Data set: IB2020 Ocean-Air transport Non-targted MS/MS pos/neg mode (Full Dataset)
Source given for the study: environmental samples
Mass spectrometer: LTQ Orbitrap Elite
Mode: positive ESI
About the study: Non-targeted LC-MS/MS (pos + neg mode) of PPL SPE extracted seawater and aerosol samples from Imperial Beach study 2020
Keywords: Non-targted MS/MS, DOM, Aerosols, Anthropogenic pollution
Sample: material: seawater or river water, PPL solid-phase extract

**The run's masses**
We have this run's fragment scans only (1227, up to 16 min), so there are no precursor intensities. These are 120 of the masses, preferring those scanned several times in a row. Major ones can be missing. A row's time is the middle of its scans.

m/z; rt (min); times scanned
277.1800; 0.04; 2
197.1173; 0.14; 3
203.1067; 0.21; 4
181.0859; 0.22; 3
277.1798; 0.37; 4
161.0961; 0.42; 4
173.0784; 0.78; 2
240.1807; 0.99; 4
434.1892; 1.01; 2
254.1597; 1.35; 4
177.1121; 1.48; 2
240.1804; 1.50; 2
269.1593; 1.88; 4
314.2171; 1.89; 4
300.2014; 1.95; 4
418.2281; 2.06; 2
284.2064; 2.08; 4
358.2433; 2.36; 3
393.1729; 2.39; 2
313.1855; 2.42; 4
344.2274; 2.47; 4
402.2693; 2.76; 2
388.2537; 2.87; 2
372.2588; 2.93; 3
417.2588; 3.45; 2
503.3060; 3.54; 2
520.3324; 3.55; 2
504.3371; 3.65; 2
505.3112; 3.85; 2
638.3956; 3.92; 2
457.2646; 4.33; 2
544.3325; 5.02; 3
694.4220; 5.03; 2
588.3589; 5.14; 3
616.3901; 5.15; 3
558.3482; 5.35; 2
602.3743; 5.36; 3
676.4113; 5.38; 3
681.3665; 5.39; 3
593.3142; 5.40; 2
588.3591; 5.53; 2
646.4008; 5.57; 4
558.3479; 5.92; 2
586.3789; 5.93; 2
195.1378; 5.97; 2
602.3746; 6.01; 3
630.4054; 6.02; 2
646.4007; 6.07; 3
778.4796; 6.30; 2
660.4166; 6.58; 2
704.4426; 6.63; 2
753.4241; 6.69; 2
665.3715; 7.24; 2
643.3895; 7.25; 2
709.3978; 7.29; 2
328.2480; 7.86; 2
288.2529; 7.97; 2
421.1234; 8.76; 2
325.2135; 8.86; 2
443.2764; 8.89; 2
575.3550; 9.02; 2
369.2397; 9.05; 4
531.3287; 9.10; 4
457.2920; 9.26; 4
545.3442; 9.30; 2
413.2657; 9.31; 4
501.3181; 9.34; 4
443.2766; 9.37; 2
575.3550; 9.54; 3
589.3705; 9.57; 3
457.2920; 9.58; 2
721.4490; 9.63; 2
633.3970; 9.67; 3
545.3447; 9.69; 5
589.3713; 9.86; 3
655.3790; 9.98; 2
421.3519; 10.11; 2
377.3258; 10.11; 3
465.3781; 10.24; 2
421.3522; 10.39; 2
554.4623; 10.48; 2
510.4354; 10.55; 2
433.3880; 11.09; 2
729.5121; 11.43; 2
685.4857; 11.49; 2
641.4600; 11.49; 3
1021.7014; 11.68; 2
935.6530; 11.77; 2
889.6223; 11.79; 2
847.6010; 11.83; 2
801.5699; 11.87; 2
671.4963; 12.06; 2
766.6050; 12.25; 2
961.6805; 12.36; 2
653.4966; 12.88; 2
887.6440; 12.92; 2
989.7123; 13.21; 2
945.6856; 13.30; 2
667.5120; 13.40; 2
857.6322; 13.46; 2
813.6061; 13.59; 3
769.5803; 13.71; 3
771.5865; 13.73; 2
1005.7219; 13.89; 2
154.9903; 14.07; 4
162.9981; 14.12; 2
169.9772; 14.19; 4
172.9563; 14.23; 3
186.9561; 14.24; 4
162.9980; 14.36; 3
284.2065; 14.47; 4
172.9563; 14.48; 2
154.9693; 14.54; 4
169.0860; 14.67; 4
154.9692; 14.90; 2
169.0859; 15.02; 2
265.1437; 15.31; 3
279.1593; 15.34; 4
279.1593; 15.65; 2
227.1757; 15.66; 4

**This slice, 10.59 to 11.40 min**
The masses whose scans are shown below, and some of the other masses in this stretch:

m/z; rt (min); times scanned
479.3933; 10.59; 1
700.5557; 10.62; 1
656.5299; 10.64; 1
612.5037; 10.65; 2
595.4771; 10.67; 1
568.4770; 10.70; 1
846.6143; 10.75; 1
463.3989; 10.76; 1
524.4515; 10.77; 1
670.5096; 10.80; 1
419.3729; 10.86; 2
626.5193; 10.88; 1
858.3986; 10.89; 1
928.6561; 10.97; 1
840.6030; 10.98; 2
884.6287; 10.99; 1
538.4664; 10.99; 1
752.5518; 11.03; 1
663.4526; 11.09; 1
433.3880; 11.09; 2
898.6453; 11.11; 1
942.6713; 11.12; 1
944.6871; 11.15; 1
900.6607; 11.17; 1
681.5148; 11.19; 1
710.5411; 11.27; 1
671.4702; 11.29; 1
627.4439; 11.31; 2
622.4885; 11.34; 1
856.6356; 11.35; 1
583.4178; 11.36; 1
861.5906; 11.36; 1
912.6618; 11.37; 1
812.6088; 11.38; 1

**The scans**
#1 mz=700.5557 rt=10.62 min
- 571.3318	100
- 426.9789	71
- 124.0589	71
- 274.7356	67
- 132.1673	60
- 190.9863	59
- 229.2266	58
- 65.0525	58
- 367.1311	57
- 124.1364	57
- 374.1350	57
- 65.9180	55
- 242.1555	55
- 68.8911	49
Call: Ion formula C36H78NO11+; adduct and structure open. A better scan would help confirm this.

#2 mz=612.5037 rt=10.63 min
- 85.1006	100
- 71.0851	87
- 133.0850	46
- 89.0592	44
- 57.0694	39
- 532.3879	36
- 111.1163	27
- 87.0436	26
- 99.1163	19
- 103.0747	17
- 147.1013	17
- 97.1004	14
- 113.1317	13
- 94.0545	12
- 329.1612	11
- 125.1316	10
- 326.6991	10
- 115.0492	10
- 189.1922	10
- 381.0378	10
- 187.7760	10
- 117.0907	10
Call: Fragment formulas: 111.1163 C8H15+, 85.1006 C6H13+, 71.0851 C5H11+, 57.0694 C4H9+. Ion C32H70NO9+, likely [M+NH4]+ of C32H66O9; structure open. Class: Organooxygen compounds.
Candidates for C32H66O9 [M+NH4]+, with the chance of each:
  CCCCCCCCCCCCCOCC(C)OCC(C)OCC(C)OCCOCCOCCOCCOCCO: 0.16
  CCCCCCCCCCCCCOCCOCCOCCOCCOCCOCCOCCOCCOC(C)C: 0.10
  CCCCCCCCCCCCCCCCOCCOCCOCCOCCOCCOCCOCCOCCO: 0.06
  not listed: 0.68

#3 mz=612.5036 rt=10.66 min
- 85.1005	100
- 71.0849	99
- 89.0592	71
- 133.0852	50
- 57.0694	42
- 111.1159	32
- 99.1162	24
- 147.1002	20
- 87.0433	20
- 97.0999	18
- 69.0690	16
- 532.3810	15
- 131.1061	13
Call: Fragments: 85.1005 C6H13+, 71.0849 C5H11+. Ion C32H70NO9+, likely [M+NH4]+ of C32H66O9; structure open. Class: Organooxygen compounds.
Candidates for C32H66O9 [M+NH4]+, with the chance of each:
  CCCCCCCCCCCCCOCC(C)OCC(C)OCC(C)OCCOCCOCCOCCOCCO: 0.16
  CCCCCCCCCCCCCOCCOCCOCCOCCOCCOCCOCCOCCOC(C)C: 0.10
  CCCCCCCCCCCCCCCCOCCOCCOCCOCCOCCOCCOCCOCCO: 0.06
  not listed: 0.68

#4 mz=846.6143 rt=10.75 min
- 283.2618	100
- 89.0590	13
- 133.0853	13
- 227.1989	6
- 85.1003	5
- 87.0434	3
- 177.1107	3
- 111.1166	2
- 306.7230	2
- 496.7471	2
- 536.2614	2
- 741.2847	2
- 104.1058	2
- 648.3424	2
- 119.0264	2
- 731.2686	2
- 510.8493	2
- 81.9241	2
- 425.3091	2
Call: Fragments: 283.2618 C18H35O2+, 227.1989 C14H27O2+, 89.0590 C4H9O2+, 85.1003 C6H13+. [M+NH4]+ of C42H84O15; probably CCCCCCCCCCCCCCCC(=O)OCCOCCOCCOCCOCCOCCOCCOCCOCCOCCOCCOCCOCCO or a near isomer.

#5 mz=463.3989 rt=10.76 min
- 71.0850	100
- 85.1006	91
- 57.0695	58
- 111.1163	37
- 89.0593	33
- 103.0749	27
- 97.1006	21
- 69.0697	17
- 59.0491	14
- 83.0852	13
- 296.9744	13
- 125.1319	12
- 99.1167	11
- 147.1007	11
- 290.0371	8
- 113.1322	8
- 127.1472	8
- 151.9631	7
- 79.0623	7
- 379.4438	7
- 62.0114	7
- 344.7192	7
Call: Peaks explained: 111.1163 C8H15+, 103.0749 C5H11O2+, 97.1006 C7H13+, 85.1006 C6H13+, 71.0850 C5H11+, 57.0695 C4H9+. Ion formula probably C26H55O6+.
Candidates for C26H54O6 [M+H]+, with the chance of each:
  CCCCCCCCCCCCCOCC(C)OCC(C)OCC(C)OCCOCCO: 0.40
  not listed: 0.60

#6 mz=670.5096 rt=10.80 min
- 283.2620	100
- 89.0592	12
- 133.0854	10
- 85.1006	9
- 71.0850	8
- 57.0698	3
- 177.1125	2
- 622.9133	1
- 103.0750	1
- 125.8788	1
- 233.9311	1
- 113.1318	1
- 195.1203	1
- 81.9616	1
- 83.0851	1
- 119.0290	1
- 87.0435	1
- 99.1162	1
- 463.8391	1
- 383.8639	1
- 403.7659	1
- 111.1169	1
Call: Fragment formulas: 283.2620 C18H35O2+, 89.0592 C4H9O2+, 85.1006 C6H13+, 71.0850 C5H11+. [M+NH4]+ of C34H68O11; probably CCCCCCCCCCCCCCCC(=O)OCCOCCOCCOCCOCCOCCOCCOCCOCCO or a near isomer. Class: Fatty Acyls.

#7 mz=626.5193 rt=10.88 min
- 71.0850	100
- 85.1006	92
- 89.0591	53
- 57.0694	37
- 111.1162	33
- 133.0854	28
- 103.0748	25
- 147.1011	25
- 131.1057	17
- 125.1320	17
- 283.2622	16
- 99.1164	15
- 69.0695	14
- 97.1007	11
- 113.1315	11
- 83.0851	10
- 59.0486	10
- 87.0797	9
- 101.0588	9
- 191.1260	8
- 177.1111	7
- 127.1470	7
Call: Fragments: 111.1162 C8H15+, 85.1006 C6H13+, 71.0850 C5H11+, 57.0694 C4H9+. Ion C33H72NO9+, likely [M+NH4]+ of C33H68O9; structure open. Class: Organooxygen compounds.
Candidates for C33H68O9 [M+NH4]+, with the chance of each:
  CCCCCCCCCCCCCOCC(C)OCC(C)OCC(C)OCC(C)OCCOCCOCCOCCO: 0.22
  CCCCCCCCCCCCCCOCC(C)OCC(C)OCC(C)OCCOCCOCCOCCOCCO: 0.07
  CCCCCCCCCCCCOCC(C)OCC(C)OCC(C)OCC(C)OCC(C)OCCOCCOCCO: 0.04
  not listed: 0.67

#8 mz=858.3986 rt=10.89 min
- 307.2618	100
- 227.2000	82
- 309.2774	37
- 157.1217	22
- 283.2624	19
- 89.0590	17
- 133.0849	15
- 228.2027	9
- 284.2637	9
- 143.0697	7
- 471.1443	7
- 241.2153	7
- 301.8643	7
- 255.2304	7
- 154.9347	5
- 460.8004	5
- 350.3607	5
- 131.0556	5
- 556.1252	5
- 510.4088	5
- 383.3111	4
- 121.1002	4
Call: Fragments with one fitting formula: 157.1217 C9H17O2+, 143.0697 C7H11O3+, 89.0590 C4H9O2+. Commonly read as 89.0590 (polyethylene glycol unit), though other structures fit.

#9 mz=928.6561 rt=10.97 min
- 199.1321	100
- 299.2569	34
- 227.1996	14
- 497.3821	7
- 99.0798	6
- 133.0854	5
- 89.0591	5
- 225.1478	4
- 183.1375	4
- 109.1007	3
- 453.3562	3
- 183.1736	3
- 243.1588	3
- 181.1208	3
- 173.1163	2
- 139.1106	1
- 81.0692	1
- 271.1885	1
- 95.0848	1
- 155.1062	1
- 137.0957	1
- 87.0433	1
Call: Fragments with one fitting formula: 99.0798 C6H11O+.

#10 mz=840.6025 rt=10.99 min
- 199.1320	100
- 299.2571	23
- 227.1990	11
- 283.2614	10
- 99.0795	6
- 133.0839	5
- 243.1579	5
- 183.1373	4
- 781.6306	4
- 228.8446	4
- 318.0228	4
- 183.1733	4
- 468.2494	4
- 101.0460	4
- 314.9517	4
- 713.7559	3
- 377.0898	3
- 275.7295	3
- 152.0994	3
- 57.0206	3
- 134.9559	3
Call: Ion formula probably C41H87NNaO14+. Another ion of the same compound would help confirm this.

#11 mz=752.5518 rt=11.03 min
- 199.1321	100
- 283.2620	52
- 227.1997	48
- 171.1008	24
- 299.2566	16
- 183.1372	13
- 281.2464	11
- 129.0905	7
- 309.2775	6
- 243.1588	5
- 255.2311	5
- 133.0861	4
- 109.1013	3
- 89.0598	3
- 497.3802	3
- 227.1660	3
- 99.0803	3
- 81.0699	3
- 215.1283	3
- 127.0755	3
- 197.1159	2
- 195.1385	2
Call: Fragments with one fitting formula: 171.1008 C9H15O3+, 129.0905 C7H13O2+.

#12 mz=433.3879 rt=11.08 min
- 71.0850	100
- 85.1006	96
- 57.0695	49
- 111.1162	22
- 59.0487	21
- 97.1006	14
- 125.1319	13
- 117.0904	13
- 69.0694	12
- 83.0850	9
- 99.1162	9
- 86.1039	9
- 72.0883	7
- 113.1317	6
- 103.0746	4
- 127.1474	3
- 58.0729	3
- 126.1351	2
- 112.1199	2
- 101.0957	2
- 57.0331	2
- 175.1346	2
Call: Fragment formulas: 111.1162 C8H15+, 97.1006 C7H13+, 85.1006 C6H13+, 71.0850 C5H11+, 59.0487 C3H7O+, 57.0695 C4H9+. Ion C25H53O5+, likely [M+H]+ of C25H52O5; structure open. Class: Organooxygen compounds.
Candidates for C25H52O5 [M+H]+, with the chance of each:
  CCCCCCCCCCCCCOCC(C)OCC(C)OCC(C)OCC(C)O (in silico): 0.16
  not listed: 0.84

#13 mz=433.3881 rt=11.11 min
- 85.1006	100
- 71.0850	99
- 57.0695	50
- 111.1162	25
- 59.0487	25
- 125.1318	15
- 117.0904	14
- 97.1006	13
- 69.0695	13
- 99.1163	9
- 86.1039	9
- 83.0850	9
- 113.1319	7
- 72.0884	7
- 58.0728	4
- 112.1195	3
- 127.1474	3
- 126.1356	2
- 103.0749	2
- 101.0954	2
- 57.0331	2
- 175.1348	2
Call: Fragments: 111.1162 C8H15+, 85.1006 C6H13+, 71.0850 C5H11+, 57.0695 C4H9+. Ion C25H53O5+, likely [M+H]+ of C25H52O5; structure open. Class: Organooxygen compounds.
Candidates for C25H52O5 [M+H]+, with the chance of each:
  CCCCCCCCCCCCCOCC(C)OCC(C)OCC(C)OCC(C)O (in silico): 0.16
  not listed: 0.84

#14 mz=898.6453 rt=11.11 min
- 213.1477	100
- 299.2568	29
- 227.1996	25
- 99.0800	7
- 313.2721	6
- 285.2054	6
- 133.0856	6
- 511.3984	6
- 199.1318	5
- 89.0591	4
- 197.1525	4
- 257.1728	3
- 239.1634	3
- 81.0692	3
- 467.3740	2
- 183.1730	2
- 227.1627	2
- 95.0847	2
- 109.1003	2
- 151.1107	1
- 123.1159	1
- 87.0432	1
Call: Fragments with one fitting formula: 99.0800 C6H11O+.

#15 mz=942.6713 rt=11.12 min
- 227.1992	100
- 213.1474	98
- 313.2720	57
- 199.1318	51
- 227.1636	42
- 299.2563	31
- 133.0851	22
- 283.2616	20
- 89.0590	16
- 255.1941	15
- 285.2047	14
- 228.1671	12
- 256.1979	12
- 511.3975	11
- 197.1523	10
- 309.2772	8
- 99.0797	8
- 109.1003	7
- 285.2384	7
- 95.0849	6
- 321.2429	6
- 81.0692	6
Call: Fragments with one fitting formula: 109.1003 C8H13+, 99.0797 C6H11O+, 95.0849 C7H11+, 89.0590 C4H9O2+, 81.0692 C6H9+. Commonly read as 89.0590 (polyethylene glycol unit), though other structures fit.

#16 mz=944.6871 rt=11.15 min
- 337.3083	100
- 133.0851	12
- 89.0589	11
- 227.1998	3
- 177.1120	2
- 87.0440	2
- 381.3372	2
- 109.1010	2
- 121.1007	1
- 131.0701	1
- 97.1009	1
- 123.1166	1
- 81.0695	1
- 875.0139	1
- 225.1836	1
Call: Fragments with one fitting formula: 89.0589 C4H9O2+.

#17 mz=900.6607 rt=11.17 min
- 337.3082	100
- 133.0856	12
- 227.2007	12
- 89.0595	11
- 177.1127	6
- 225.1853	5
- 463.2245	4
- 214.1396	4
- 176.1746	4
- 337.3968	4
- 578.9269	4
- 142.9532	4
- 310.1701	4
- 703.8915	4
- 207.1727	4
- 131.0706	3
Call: Ion C46H94NO15+, likely [M+NH4]+ of C46H90O15; structure open. A better scan would help confirm this.
Candidates for C46H90O15 [M+NH4]+, with the chance of each:
  CCCCCCCCCCCC(=O)OCCOCCOCCOCCOCCOCCOCCOCCOCCOCCOCCOCCOC(=O)CCCCCCCCC: 0.39
  CCCCCCCCCCCCCC(=O)OCCOCCOCCOCCOCCOCCOCCOCCOCCOCCOCCOCCOC(=O)CCCCCCC (in silico): 0.06
  not listed: 0.55

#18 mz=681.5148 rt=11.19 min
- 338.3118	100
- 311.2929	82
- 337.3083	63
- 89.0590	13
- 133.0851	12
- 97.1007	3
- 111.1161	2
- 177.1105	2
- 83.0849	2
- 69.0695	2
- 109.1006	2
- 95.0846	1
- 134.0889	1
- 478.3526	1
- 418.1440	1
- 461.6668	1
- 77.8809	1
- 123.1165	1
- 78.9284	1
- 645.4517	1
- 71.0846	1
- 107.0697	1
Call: Peaks explained: 337.3083 C22H41O2+, 311.2929 C20H39O2+. Ion formula probably C36H73O11+. Class: Fatty Acyls.

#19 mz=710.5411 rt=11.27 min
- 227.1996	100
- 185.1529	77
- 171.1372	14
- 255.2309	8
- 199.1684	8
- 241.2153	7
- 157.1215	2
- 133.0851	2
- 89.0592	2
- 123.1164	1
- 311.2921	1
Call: Candidate ion formulas, none certain: C37H76NO11+, score 0.68. The first would be C37H72O11 as [M+NH4]+. Under C37H76NO11+: assigned product ions: 227.1996 C14H27O2+, 185.1529 C11H21O2+.

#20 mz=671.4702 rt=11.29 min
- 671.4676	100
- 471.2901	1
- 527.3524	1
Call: Assigned product ions: 527.3524 C27H52NaO8+, 471.2901 C23H44NaO8+. Ion C35H68NaO10+, likely [M+Na]+ of C35H68O10; structure open.

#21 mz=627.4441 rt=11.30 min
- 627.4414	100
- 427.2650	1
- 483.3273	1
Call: Tentatively CCCCCCCCCCCC(=O)OCCOCCOCCOCCOCCOCCOC(=O)CCCCCCCC or a related isomer (C33H64O9, [M+Na]+). Class: Fatty Acyls. Another ion of the same compound would help confirm this.

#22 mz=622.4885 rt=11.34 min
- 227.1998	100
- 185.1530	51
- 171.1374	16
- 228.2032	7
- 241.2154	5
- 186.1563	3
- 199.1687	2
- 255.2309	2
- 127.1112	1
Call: Appears at about the same time as scan 21, and the two masses fit one molecule, C33H64O9, as [M+Na]+ there and [M+NH4]+ here. Assigned ions: 241.2154 C15H29O2+, 227.1998 C14H27O2+, 185.1530 C11H21O2+, 171.1374 C10H19O2+. Tentatively CCCCCCCCCCCC(=O)OCCOCCOCCOCCOCCOCCOC(=O)CCCCCCCC or a related isomer (C33H64O9, [M+NH4]+). Class: Fatty Acyls.
Candidates for C33H64O9 [M+NH4]+, with the chance of each:
  CCCCCCCCCCCC(=O)OCCOCCOCCOCCOCCOCCOC(=O)CCCCCCCC: 0.36
  not listed: 0.64

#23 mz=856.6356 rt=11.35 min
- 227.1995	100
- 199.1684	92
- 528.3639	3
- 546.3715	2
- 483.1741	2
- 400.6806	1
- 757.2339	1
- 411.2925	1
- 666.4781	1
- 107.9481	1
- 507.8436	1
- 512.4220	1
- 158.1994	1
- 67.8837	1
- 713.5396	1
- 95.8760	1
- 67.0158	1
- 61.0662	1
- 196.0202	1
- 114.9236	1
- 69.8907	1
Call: [M+NH4]+ of C44H86O14; probably CCCCCCCCCCCC(=O)OCCOCCOCCOCCOCCOCCOCCOCCOCCOCCOCCOC(=O)CCCCCCCCC or a near isomer.

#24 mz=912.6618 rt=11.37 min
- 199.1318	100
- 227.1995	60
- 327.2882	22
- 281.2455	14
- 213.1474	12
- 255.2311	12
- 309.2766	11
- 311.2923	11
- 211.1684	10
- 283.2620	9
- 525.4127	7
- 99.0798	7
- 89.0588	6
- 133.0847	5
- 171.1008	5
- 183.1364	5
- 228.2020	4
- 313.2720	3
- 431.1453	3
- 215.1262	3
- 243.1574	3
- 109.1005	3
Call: Fragments with one fitting formula: 99.0798 C6H11O+, 89.0588 C4H9O2+.

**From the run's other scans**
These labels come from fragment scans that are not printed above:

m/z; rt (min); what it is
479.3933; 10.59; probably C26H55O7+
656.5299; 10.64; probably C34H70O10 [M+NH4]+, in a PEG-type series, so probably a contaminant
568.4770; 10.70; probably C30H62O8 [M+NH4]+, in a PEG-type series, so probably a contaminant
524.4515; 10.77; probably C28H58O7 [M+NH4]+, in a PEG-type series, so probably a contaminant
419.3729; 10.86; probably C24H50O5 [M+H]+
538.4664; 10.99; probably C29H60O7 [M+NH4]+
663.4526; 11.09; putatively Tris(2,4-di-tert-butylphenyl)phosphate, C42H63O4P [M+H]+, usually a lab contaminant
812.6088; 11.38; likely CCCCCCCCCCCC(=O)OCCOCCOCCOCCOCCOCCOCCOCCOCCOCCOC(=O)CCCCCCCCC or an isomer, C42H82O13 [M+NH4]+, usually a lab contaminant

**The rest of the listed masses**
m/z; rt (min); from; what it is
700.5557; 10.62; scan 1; probably C36H78NO11+, in a PEG-type series, so probably a contaminant
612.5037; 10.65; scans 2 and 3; probably C32H66O9 [M+NH4]+, in a PEG-type series, so probably a contaminant
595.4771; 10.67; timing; probably [M+H]+ of the molecule that gives 612.5037 (C32H66O9), in a PEG-type series, so probably a contaminant
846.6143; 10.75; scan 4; likely CCCCCCCCCCCCCCCC(=O)OCCOCCOCCOCCOCCOCCOCCOCCOCCOCCOCCOCCOCCO or an isomer, C42H84O15 [M+NH4]+, usually a lab contaminant
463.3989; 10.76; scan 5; tentatively C26H55O6+
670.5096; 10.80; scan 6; likely CCCCCCCCCCCCCCCC(=O)OCCOCCOCCOCCOCCOCCOCCOCCOCCO or an isomer, C34H68O11 [M+NH4]+, usually a lab contaminant
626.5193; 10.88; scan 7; probably C33H68O9 [M+NH4]+
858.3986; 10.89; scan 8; not assigned
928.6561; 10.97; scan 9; not assigned
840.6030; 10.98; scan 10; tentatively C41H87NNaO14+
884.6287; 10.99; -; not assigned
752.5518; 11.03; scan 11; not assigned
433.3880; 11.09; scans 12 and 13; probably C25H52O5 [M+H]+
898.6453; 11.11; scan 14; not assigned
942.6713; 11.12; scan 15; not assigned
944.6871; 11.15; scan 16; not assigned
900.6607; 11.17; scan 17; probably C46H90O15 [M+NH4]+
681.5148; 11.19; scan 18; tentatively C36H73O11+
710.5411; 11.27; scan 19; not assigned
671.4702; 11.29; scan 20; probably C35H68O10 [M+Na]+
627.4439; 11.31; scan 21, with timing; probably [M+Na]+ of the molecule that gives 622.4885 (C33H64O9), usually a lab contaminant
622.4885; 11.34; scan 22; tentatively CCCCCCCCCCCC(=O)OCCOCCOCCOCCOCCOCCOC(=O)CCCCCCCC or an isomer, C33H64O9 [M+NH4]+, usually a lab contaminant
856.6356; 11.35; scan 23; likely CCCCCCCCCCCC(=O)OCCOCCOCCOCCOCCOCCOCCOCCOCCOCCOCCOC(=O)CCCCCCCCC or an isomer, C44H86O14 [M+NH4]+, usually a lab contaminant
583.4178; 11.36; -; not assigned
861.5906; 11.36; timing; probably [M+Na]+ of the molecule that gives 856.6356 (C44H86O14), usually a lab contaminant
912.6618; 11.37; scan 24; not assigned

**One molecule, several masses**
- At 10.65 min, 2 masses probably come from one molecule, C32H66O9, in a PEG-type series, so probably a contaminant: 612.5037 [M+NH4]+ and 595.4771 [M+H]+.
- At 11.34 min, 2 masses probably come from one molecule, tentatively CCCCCCCCCCCC(=O)OCCOCCOCCOCCOCCOCCOC(=O)CCCCCCCC or an isomer (C33H64O9), usually a lab contaminant: 622.4885 [M+NH4]+ and 627.4439 [M+Na]+.
- At 11.35 min, 2 masses probably come from one molecule, likely CCCCCCCCCCCC(=O)OCCOCCOCCOCCOCCOCCOCCOCCOCCOCCOCCOC(=O)CCCCCCCCC or an isomer (C44H86O14), usually a lab contaminant: 856.6356 [M+NH4]+ and 861.5906 [M+Na]+.